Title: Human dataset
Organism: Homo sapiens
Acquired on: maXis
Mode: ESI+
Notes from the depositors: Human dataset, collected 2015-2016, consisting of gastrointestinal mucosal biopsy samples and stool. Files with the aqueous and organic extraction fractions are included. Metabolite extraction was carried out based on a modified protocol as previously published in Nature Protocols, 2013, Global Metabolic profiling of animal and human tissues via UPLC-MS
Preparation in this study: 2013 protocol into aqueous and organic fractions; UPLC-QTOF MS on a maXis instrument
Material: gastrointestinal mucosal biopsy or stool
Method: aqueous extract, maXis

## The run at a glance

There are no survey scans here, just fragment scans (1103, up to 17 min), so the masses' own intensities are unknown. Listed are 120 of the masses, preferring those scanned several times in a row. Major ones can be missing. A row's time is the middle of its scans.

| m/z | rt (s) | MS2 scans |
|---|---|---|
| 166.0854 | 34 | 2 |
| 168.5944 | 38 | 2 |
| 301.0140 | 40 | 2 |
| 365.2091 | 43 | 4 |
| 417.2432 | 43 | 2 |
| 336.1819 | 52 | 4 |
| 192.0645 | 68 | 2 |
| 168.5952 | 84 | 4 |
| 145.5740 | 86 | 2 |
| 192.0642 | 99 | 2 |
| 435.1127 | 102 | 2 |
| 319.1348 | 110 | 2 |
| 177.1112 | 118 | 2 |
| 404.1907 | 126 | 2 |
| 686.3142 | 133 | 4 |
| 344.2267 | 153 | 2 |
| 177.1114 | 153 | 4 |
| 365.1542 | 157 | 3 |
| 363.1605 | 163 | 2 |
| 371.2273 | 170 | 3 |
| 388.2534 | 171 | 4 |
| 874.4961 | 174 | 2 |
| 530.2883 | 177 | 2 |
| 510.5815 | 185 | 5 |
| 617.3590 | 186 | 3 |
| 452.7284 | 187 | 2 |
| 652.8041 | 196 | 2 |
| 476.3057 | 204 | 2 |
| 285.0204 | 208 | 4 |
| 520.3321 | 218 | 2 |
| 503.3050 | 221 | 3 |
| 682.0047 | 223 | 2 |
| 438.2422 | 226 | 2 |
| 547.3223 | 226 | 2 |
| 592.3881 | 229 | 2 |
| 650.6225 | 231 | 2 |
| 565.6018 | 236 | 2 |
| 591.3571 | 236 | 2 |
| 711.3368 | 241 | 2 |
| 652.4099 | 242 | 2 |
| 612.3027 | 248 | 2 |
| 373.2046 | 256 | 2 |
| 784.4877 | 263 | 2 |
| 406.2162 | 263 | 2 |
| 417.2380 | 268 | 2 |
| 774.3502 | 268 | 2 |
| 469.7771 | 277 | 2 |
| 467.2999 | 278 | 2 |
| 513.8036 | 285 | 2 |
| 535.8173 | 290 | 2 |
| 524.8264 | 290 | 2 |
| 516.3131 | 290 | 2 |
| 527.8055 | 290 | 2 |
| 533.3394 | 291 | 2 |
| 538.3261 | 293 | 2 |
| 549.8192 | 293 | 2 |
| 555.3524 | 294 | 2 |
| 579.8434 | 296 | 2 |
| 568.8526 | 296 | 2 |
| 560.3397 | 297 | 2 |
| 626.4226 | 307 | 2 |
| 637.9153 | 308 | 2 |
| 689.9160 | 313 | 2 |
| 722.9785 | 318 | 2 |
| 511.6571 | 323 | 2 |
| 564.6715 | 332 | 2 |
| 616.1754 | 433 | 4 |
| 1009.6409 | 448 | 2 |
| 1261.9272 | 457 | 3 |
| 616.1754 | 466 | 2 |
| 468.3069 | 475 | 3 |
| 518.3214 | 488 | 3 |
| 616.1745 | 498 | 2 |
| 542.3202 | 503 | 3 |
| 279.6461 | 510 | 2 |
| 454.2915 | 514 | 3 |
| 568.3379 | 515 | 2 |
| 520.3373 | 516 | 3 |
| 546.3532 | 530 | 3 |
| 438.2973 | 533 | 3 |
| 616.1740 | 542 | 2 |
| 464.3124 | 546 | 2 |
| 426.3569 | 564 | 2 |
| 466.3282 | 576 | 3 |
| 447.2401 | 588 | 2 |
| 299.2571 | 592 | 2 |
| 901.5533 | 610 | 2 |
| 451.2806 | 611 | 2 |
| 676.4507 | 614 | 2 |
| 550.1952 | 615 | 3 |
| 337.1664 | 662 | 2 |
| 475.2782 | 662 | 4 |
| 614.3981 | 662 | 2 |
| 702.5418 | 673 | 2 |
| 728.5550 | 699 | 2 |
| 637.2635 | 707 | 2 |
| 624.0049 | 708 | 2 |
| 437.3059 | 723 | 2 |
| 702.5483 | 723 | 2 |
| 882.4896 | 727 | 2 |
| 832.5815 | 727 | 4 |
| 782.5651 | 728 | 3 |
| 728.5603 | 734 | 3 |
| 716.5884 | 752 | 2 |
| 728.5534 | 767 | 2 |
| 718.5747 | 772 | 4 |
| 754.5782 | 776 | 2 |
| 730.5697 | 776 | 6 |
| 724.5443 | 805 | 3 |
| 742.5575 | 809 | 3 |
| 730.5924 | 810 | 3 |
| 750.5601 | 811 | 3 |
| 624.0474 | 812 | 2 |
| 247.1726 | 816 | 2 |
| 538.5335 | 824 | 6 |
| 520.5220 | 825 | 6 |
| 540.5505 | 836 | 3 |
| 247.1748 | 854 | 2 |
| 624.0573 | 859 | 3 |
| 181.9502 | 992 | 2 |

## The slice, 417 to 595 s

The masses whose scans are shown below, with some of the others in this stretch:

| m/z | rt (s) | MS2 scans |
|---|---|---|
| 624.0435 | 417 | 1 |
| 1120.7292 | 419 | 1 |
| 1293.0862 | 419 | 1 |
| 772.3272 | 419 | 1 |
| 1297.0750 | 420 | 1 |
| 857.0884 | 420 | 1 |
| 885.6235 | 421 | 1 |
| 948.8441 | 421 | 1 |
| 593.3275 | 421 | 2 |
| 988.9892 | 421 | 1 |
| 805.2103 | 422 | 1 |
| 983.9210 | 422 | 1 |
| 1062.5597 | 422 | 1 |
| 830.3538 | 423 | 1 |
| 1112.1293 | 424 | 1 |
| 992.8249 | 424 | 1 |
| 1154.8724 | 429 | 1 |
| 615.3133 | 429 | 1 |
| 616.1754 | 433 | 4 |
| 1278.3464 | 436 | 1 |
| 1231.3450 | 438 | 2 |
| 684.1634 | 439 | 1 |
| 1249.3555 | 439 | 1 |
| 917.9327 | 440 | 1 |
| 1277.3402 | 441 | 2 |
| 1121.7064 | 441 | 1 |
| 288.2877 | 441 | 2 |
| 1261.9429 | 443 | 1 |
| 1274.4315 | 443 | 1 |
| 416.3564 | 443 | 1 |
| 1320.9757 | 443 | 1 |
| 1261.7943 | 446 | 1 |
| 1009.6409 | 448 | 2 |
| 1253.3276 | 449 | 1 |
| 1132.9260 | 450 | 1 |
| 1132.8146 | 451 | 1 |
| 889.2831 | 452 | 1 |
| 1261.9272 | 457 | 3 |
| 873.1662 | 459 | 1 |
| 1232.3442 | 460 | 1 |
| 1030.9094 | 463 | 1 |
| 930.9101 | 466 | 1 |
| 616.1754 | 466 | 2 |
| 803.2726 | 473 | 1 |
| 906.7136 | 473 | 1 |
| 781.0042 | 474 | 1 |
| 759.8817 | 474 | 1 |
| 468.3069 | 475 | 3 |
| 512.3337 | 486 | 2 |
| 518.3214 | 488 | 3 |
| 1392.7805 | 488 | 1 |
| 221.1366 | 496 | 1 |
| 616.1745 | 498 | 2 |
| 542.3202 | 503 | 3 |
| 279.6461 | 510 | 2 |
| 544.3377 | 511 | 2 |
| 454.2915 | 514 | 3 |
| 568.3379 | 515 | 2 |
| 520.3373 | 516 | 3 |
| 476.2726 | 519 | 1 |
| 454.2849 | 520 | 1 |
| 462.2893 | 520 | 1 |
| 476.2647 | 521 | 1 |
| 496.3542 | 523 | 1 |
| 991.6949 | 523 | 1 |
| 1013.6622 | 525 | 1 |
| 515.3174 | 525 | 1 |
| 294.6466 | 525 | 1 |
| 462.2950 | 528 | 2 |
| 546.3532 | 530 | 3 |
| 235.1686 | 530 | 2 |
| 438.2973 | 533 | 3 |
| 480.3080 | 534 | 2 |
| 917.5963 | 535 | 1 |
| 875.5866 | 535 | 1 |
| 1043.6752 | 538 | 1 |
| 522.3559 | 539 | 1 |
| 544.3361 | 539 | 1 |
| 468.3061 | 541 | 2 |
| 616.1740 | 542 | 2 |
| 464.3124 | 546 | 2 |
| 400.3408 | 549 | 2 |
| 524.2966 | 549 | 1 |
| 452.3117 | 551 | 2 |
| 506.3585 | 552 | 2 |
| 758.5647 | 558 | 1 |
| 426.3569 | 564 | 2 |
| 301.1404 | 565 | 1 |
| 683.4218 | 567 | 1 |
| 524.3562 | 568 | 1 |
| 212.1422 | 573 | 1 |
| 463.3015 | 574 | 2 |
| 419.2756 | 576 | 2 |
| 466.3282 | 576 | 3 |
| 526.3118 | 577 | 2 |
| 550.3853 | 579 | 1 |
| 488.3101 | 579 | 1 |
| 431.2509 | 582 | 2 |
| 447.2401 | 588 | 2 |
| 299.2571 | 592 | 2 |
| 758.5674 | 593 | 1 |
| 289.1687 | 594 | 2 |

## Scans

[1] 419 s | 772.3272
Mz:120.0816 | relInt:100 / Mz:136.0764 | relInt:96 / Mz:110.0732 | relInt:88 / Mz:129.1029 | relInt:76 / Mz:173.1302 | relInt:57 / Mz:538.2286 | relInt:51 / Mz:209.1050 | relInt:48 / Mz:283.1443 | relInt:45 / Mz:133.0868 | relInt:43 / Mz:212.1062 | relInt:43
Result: Low-mass fragments fit 136.0764 C8H10NO+, 129.1029 C6H13N2O+, 120.0816 C8H10N+.

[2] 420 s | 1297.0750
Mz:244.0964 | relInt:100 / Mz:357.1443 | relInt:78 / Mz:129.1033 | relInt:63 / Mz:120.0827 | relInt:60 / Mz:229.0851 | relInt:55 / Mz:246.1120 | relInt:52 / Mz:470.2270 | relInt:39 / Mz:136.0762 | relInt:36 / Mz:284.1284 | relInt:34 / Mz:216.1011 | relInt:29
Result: Low-mass fragments fit 136.0762 C8H10NO+.

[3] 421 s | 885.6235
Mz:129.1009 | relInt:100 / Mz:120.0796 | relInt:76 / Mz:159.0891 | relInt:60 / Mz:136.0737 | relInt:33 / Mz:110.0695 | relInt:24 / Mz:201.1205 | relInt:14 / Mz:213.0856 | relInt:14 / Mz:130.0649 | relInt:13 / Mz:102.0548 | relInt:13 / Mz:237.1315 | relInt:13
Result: Low-mass fragments fit 130.0649 C9H8N+, 102.0548 C4H8NO2+.

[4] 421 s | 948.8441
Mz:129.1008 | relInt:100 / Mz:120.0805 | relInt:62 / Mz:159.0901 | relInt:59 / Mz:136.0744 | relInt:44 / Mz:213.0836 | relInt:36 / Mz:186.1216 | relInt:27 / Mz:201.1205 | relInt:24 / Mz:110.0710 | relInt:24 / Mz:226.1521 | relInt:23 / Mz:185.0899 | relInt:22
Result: Low-mass fragments fit 120.0805 C8H10N+.

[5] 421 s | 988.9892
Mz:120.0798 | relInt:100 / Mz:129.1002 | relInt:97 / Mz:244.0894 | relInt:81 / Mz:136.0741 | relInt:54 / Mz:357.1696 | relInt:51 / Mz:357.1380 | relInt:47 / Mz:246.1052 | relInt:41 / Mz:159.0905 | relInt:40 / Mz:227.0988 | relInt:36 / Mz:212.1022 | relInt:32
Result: Not annotated.

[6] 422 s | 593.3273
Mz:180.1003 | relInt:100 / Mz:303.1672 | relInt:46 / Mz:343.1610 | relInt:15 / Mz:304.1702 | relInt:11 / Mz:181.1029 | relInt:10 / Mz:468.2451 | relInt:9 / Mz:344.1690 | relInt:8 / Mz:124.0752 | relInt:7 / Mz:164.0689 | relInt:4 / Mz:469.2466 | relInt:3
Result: [M+H]+ of C33H44N4O6; a weak lead is Urobilinogen, CCC1=C(C)C(Cc2[nH]c(Cc3[nH]c(CC4NC(=O)C(C)=C4CC)c(C)c3CCC(=O)O)c(CCC(=O)O)c2C)NC1=O or something close to it. This scan alone may not settle the call. Confidence 0.51.
Structure candidates for C33H44N4O6 [M+H]+, most likely first: 0.33 Urobilinogen, CCC1=C(C)C(Cc2[nH]c(Cc3[nH]c(CC4NC(=O)C(C)=C4CC)c(C)c3CCC(=O)O)c(CCC(=O)O)c2C)NC1=O; 0.67 something else

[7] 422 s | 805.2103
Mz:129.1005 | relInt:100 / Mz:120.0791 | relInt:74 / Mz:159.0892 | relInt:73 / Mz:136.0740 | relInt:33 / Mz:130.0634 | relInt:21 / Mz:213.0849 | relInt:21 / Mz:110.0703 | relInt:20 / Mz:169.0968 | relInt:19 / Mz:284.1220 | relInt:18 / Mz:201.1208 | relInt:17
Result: No annotation.

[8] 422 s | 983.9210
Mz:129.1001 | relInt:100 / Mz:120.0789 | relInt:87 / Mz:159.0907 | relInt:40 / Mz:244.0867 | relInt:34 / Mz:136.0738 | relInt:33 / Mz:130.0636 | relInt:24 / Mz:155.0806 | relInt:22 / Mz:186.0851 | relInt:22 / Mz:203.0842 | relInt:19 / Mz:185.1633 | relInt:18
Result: Unknown.

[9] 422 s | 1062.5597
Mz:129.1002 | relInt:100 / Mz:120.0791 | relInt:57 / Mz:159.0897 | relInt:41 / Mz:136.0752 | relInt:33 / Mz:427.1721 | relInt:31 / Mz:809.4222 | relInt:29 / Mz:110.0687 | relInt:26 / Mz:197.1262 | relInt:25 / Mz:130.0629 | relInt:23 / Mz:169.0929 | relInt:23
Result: Tentative composition C52H76N11O13+. Confidence 0.54.

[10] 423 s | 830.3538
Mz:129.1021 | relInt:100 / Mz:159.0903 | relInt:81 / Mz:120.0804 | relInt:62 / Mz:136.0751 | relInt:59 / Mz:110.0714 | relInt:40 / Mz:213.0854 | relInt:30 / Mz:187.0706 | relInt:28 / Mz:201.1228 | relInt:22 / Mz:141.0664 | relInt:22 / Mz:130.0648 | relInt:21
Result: Low-mass fragments fit 130.0648 C9H8N+, 120.0804 C8H10N+.

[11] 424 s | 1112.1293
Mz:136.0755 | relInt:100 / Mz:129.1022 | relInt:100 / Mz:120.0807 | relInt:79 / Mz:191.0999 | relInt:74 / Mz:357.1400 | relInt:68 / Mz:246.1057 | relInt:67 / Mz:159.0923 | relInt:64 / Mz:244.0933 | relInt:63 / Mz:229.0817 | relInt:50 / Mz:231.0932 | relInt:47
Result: Low-mass fragments fit 120.0807 C8H10N+.

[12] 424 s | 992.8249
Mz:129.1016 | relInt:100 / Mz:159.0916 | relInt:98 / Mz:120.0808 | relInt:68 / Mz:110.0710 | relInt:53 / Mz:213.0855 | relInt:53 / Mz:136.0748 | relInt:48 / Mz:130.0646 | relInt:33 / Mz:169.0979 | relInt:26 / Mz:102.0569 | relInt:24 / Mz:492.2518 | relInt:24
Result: Low-mass fragments fit 130.0646 C9H8N+, 120.0808 C8H10N+.

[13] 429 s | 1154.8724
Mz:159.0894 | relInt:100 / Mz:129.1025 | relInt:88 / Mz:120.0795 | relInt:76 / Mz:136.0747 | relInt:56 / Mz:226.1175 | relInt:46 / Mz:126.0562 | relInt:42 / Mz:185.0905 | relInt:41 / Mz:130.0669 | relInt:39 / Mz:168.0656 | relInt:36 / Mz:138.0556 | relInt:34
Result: Low-mass fragments fit 138.0556 C7H8NO2+.

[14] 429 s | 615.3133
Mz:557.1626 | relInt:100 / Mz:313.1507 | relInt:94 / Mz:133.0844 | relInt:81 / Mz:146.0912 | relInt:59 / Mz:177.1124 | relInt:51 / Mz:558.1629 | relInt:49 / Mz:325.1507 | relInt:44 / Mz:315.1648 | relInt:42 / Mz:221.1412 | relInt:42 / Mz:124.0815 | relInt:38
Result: Tentative composition C33H44N4NaO6+. This scan alone may not settle the call. Confidence 0.73.
Structure candidates for C33H44N4O6 [M+Na]+, most likely first: 0.30 Urobilinogen, CCC1=C(C)C(Cc2[nH]c(Cc3[nH]c(CC4NC(=O)C(C)=C4CC)c(C)c3CCC(=O)O)c(CCC(=O)O)c2C)NC1=O; 0.70 something else

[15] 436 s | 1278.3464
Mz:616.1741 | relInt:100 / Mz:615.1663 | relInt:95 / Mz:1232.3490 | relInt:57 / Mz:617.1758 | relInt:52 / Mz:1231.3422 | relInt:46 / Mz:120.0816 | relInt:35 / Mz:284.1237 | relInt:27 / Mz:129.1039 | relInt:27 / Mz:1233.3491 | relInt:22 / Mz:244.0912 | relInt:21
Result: Low-mass fragments fit 120.0816 C8H10N+.

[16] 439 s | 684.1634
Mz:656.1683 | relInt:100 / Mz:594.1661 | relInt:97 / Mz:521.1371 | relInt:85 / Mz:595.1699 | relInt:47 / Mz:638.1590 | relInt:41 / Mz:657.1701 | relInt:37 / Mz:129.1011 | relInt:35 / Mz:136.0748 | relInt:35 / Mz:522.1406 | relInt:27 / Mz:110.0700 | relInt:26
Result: Mass differences fit CO to 656.1683, CH2O2 to 638.1590.

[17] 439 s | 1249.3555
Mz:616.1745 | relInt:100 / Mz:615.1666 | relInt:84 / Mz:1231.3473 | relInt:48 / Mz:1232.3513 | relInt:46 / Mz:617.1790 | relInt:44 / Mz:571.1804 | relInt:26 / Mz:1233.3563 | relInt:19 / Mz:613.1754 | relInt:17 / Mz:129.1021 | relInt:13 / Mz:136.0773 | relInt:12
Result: Mass differences fit H2O to 1231.3473.

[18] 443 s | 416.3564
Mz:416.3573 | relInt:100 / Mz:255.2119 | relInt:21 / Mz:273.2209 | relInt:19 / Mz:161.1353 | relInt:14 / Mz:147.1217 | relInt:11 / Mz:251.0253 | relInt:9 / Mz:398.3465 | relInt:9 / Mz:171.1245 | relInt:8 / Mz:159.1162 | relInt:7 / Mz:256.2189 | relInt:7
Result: Mass differences fit H2O to 398.3465. Low-mass fragments fit 159.1162 C12H15+.

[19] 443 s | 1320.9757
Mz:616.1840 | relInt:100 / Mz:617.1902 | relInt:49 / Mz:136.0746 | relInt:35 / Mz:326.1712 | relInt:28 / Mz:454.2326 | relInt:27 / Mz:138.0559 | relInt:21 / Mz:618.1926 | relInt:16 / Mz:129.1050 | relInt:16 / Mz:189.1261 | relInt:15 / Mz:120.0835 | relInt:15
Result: Not annotated.

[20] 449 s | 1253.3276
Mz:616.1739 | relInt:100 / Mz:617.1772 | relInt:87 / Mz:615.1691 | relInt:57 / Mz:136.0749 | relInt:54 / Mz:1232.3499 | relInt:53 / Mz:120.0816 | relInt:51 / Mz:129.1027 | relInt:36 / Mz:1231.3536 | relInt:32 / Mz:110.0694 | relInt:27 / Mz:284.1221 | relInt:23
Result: Low-mass fragments fit 129.1027 C6H13N2O+, 120.0816 C8H10N+.

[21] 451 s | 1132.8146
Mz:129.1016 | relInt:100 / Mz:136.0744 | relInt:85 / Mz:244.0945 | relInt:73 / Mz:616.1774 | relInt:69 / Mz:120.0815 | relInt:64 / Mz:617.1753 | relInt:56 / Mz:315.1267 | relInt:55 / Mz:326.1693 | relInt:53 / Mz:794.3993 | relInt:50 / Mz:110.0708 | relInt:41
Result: Low-mass fragments fit 120.0815 C8H10N+.

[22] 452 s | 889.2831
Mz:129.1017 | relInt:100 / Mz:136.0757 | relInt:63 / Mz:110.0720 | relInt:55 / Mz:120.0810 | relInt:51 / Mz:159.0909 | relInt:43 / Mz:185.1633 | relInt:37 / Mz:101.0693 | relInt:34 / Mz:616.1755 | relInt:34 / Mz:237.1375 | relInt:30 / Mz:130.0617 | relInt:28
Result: Low-mass fragments fit 159.0909 C10H11N2+, 120.0810 C8H10N+, 101.0693 C4H9N2O+.

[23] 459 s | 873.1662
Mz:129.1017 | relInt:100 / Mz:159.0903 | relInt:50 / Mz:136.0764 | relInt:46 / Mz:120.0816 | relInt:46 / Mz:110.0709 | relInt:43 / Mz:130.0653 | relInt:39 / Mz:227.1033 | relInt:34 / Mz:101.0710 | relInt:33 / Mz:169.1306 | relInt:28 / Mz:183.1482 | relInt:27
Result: Low-mass fragments fit 136.0764 C8H10NO+, 130.0653 C9H8N+, 120.0816 C8H10N+, 101.0710 C4H9N2O+.

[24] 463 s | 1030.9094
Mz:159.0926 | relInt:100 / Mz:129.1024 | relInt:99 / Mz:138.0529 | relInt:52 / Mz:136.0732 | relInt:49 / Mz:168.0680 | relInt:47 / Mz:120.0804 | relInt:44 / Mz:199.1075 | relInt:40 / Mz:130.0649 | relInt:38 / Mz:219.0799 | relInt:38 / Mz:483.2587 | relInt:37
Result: Low-mass fragments fit 130.0649 C9H8N+, 120.0804 C8H10N+.

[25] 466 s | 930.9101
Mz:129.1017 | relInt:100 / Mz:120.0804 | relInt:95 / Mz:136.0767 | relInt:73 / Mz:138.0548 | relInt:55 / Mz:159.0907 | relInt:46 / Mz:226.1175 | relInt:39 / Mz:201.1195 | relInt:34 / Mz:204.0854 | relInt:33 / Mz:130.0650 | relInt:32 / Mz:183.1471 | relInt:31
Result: Low-mass fragments fit 130.0650 C9H8N+, 120.0804 C8H10N+.

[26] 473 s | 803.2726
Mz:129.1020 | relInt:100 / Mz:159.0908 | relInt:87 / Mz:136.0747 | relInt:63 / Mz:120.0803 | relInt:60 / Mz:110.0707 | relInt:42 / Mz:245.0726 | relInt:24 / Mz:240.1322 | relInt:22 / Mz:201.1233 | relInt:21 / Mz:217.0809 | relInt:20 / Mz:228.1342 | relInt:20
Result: Low-mass fragments fit 120.0803 C8H10N+.

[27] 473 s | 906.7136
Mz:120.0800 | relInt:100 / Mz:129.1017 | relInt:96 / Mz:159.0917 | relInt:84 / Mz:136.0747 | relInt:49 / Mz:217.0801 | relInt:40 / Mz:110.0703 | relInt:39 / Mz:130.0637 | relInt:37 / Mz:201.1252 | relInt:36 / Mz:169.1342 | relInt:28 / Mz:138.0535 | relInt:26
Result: Low-mass fragments fit 169.1342 C9H17N2O+.

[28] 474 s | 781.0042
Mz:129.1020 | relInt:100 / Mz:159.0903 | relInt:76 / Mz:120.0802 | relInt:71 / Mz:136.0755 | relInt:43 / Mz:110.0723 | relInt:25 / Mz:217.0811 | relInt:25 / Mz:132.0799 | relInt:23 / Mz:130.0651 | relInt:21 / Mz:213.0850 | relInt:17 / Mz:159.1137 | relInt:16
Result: Low-mass fragments fit 130.0651 C9H8N+, 120.0802 C8H10N+.

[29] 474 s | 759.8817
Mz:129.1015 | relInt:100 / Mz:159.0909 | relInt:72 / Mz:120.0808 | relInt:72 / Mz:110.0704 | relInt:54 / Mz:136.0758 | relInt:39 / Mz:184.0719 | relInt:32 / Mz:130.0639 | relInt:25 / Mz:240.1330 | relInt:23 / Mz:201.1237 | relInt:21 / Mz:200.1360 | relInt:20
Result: Low-mass fragments fit 120.0808 C8H10N+.

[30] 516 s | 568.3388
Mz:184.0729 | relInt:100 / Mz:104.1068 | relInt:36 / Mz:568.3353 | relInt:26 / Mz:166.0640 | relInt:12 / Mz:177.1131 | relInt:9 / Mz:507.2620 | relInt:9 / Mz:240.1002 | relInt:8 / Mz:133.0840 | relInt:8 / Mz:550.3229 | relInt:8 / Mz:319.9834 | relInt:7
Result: Level 3: LPC 22:6 | C30H50NO7P | [M+H]+. The chain is known only by its carbons and double bonds.

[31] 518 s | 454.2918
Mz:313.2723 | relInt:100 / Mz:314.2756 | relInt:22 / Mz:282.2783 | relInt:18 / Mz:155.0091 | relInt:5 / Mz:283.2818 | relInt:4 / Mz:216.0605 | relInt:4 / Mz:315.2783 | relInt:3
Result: Lipid: LPE 16:0 (C21H44NO7P, [M+H]+).

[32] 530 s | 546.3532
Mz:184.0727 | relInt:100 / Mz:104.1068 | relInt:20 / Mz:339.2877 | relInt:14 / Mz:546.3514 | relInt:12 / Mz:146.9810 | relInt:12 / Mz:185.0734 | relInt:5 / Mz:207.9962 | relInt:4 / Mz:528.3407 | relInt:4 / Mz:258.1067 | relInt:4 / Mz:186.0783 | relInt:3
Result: C28H53NO7P+; most likely C28H52NO7P as [M+H]+. No structure assigned. Confidence 0.95. Likely class: Glycerophospholipids.

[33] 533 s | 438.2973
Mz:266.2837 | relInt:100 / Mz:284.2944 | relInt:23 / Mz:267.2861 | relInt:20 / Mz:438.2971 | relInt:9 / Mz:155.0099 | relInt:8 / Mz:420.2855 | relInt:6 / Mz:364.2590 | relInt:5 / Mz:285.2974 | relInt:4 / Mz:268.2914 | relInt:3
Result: Level 3: C21H44NO6P | [M+H]+ | LPE O-16:1 or isomer. Double-bond position and branching are not determined. Class: ether lysophosphatidylethanolamine.

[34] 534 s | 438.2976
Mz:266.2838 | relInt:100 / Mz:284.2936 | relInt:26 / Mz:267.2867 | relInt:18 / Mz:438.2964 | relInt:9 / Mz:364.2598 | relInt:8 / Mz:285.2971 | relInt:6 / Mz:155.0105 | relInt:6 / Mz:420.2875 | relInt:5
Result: C21H44NO6P, seen as [M+H]+: LPE O-16:1. Double-bond position and branching are not determined. Belongs to ether lysophosphatidylethanolamine.

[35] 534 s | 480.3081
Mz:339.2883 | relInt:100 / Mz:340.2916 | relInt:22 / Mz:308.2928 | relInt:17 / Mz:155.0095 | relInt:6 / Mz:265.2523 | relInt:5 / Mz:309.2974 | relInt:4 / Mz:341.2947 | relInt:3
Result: [M+H]+ of LPE 18:1, C23H46NO7P (rule-based lipid annotation). The chain is known only by its carbons and double bonds.

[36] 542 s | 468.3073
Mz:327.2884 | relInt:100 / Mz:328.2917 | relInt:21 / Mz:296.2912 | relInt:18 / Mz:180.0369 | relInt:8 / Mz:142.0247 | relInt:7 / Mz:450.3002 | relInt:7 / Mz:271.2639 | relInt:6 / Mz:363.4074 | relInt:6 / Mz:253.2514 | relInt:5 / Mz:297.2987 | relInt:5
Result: Fragments are those of a lysophosphatidylethanolamine. Mass fits LPE 17:0, C22H46NO7P, as [M+H]+.

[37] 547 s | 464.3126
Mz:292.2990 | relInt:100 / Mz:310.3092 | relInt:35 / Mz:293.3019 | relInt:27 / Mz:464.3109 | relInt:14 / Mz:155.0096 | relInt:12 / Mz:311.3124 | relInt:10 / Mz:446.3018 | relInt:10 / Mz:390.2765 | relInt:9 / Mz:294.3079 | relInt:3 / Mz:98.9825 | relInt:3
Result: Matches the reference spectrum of LPE O-18:2: C23H46NO6P, ion [M+H]+. The chain is known only by its carbons and double bonds. Compound class: ether lysophosphatidylethanolamine.

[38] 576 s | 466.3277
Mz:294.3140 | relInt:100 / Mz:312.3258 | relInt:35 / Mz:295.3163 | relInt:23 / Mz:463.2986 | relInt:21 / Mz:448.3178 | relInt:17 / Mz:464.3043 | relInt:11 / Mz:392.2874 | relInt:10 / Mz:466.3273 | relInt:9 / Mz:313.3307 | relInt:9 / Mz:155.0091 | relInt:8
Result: C23H49NO6P+; most likely C23H48NO6P as [M+H]+. No structure assigned. Confidence 0.93. Likely class: Glycerophospholipids.
Structure candidates for C23H48NO6P [M+H]+, most likely first: 0.09 CCCCCCCCC=CCCCCCCCCNCCOP(=O)(O)OCC(O)CO (in silico); 0.91 something else

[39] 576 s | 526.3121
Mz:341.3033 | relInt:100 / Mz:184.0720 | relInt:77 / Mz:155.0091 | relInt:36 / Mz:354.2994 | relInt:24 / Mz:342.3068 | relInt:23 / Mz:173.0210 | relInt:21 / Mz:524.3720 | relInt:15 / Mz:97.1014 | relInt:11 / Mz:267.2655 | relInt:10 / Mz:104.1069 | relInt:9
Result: Lipid LPS 18:0 (C24H48NO9P, [M+H]+); chains and positions are not fixed. Confidence 0.90.

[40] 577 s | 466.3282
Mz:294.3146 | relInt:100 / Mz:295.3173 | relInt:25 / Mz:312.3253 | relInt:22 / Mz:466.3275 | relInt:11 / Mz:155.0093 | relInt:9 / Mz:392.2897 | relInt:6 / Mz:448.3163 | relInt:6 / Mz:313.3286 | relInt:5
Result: C23H49NO6P+; most likely C23H48NO6P as [M+H]+. No structure assigned. Confidence 0.98. Likely class: Glycerophospholipids.
Structure candidates for C23H48NO6P [M+H]+, most likely first: 0.09 CCCCCCCCC=CCCCCCCCCNCCOP(=O)(O)OCC(O)CO (in silico); 0.91 something else

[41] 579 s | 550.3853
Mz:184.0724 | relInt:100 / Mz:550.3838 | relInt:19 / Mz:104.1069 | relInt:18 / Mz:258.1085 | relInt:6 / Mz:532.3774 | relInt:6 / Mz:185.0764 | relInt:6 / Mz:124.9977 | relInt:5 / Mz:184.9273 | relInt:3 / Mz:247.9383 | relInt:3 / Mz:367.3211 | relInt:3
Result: Fragments are those of a lysophosphatidylcholine. Mass fits LPC 20:1, C28H56NO7P, as [M+H]+. Double-bond position and branching are not determined.

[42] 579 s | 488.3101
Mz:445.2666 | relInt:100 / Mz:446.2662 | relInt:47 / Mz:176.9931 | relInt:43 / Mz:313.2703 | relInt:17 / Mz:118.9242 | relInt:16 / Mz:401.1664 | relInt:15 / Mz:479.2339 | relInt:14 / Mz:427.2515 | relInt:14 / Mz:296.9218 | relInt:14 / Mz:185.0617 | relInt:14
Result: Comes out with scan 38, and together they fit one molecule, C23H48NO6P, as [M+H]+ there and [M+Na]+ here. Tentatively the lipid LPE O-18:1 (C23H48NO6P, [M+Na]+).

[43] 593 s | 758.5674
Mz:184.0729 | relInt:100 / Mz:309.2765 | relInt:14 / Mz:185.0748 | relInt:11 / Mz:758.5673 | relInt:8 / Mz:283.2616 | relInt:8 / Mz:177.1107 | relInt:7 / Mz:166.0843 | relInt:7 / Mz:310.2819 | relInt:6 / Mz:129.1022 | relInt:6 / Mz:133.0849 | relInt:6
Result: [M+H]+ of PC 34:2, C42H80NO8P (rule-based lipid annotation).

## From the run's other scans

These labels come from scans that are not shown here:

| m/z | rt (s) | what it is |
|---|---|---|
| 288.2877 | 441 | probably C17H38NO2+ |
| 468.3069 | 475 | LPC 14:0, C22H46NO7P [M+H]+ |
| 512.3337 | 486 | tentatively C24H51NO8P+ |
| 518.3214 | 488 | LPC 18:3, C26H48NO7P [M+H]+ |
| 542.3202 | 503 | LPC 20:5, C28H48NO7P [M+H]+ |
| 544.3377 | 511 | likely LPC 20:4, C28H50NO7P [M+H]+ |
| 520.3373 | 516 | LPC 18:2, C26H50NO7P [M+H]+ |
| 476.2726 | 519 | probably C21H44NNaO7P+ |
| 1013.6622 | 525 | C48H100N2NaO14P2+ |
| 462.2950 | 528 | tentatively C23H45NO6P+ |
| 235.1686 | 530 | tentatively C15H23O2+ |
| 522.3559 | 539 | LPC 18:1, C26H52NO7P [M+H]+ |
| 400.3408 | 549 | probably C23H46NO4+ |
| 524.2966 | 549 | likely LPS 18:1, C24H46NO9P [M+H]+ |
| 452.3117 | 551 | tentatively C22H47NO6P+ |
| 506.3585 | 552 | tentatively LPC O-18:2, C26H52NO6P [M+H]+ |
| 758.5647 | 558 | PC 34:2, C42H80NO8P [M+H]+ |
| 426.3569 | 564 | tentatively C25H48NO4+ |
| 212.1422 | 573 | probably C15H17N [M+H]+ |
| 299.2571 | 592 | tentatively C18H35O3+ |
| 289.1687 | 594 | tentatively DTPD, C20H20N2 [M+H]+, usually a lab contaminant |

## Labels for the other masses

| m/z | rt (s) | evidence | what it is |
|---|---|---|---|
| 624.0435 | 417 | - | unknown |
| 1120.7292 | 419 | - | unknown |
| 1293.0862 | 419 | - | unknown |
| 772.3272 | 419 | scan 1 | unknown |
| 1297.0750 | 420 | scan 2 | unknown |
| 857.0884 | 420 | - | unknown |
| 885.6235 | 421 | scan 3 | unknown |
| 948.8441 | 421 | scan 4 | unknown |
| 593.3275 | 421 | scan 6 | tentatively Urobilinogen or an isomer, C33H44N4O6 [M+H]+ |
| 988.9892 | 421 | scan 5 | unknown |
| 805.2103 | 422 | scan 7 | unknown |
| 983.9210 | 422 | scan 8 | unknown |
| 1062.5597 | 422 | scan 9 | tentatively C52H76N11O13+ |
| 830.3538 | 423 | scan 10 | unknown |
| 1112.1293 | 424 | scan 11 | unknown |
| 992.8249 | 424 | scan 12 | unknown |
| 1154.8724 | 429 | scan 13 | unknown |
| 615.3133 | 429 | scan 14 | tentatively C33H44N4NaO6+ |
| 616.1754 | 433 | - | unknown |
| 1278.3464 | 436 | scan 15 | unknown |
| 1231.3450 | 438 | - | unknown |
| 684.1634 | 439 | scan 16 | unknown |
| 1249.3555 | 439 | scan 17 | unknown |
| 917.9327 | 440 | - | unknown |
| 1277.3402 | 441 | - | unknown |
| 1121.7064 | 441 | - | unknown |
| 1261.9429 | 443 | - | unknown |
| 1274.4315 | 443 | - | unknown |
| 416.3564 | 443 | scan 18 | unknown |
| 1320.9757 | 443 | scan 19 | unknown |
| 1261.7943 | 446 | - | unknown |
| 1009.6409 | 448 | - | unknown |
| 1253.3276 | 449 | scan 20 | unknown |
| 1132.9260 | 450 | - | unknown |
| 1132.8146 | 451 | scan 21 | unknown |
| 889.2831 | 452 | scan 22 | unknown |
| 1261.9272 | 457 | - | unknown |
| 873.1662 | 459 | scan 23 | unknown |
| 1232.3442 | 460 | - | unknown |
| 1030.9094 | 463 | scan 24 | unknown |
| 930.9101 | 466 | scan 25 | unknown |
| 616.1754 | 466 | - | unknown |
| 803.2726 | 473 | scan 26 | unknown |
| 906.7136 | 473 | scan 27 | unknown |
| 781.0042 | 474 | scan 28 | unknown |
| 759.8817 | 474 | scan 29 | unknown |
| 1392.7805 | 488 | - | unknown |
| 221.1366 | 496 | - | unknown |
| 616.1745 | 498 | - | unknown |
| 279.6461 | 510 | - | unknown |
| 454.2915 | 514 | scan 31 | LPE 16:0, C21H44NO7P [M+H]+ |
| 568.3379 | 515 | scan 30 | LPC 22:6, C30H50NO7P [M+H]+ |
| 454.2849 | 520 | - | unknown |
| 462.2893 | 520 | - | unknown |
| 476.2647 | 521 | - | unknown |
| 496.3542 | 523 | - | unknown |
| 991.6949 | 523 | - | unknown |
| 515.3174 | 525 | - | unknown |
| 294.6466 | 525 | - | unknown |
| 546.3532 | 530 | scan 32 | probably C28H52NO7P [M+H]+ |
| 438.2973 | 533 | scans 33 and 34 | putatively LPE O-16:1, C21H44NO6P [M+H]+ |
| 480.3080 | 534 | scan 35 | LPE 18:1, C23H46NO7P [M+H]+ |
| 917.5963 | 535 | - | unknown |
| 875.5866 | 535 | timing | probably [2M+H]+ of the molecule that gives 438.2973 (putatively LPE O-16:1) |
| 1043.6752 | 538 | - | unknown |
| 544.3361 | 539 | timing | probably [M+Na]+ of the molecule that gives 522.3559 (LPC 18:1) |
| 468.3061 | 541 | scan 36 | LPE 17:0, C22H46NO7P [M+H]+ |
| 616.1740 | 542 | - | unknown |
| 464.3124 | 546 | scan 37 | putatively LPE O-18:2, C23H46NO6P [M+H]+ |
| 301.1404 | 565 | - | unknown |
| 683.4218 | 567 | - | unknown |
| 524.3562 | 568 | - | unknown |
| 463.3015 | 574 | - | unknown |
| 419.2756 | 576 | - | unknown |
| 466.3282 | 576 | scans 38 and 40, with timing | probably [M+H]+ of the molecule that gives 488.3101 (tentatively LPE O-18:1) |
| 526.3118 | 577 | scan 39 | LPS 18:0, C24H48NO9P [M+H]+ |
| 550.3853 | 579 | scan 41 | LPC 20:1, C28H56NO7P [M+H]+ |
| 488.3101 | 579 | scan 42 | tentatively LPE O-18:1, C23H48NO6P [M+Na]+ |
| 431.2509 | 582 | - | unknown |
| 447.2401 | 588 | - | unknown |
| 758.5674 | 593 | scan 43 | PC 34:2, C42H80NO8P [M+H]+ |

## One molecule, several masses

- At 533 s, 2 masses probably come from one molecule, putatively LPE O-16:1 (C21H44NO6P): 438.2973 [M+H]+ and 875.5866 [2M+H]+.
- At 539 s, 2 masses probably come from one molecule, LPC 18:1 (C26H52NO7P): 522.3559 [M+H]+ and 544.3361 [M+Na]+.
- At 579 s, 2 masses probably come from one molecule, tentatively LPE O-18:1 (C23H48NO6P): 488.3101 [M+Na]+ and 466.3282 [M+H]+.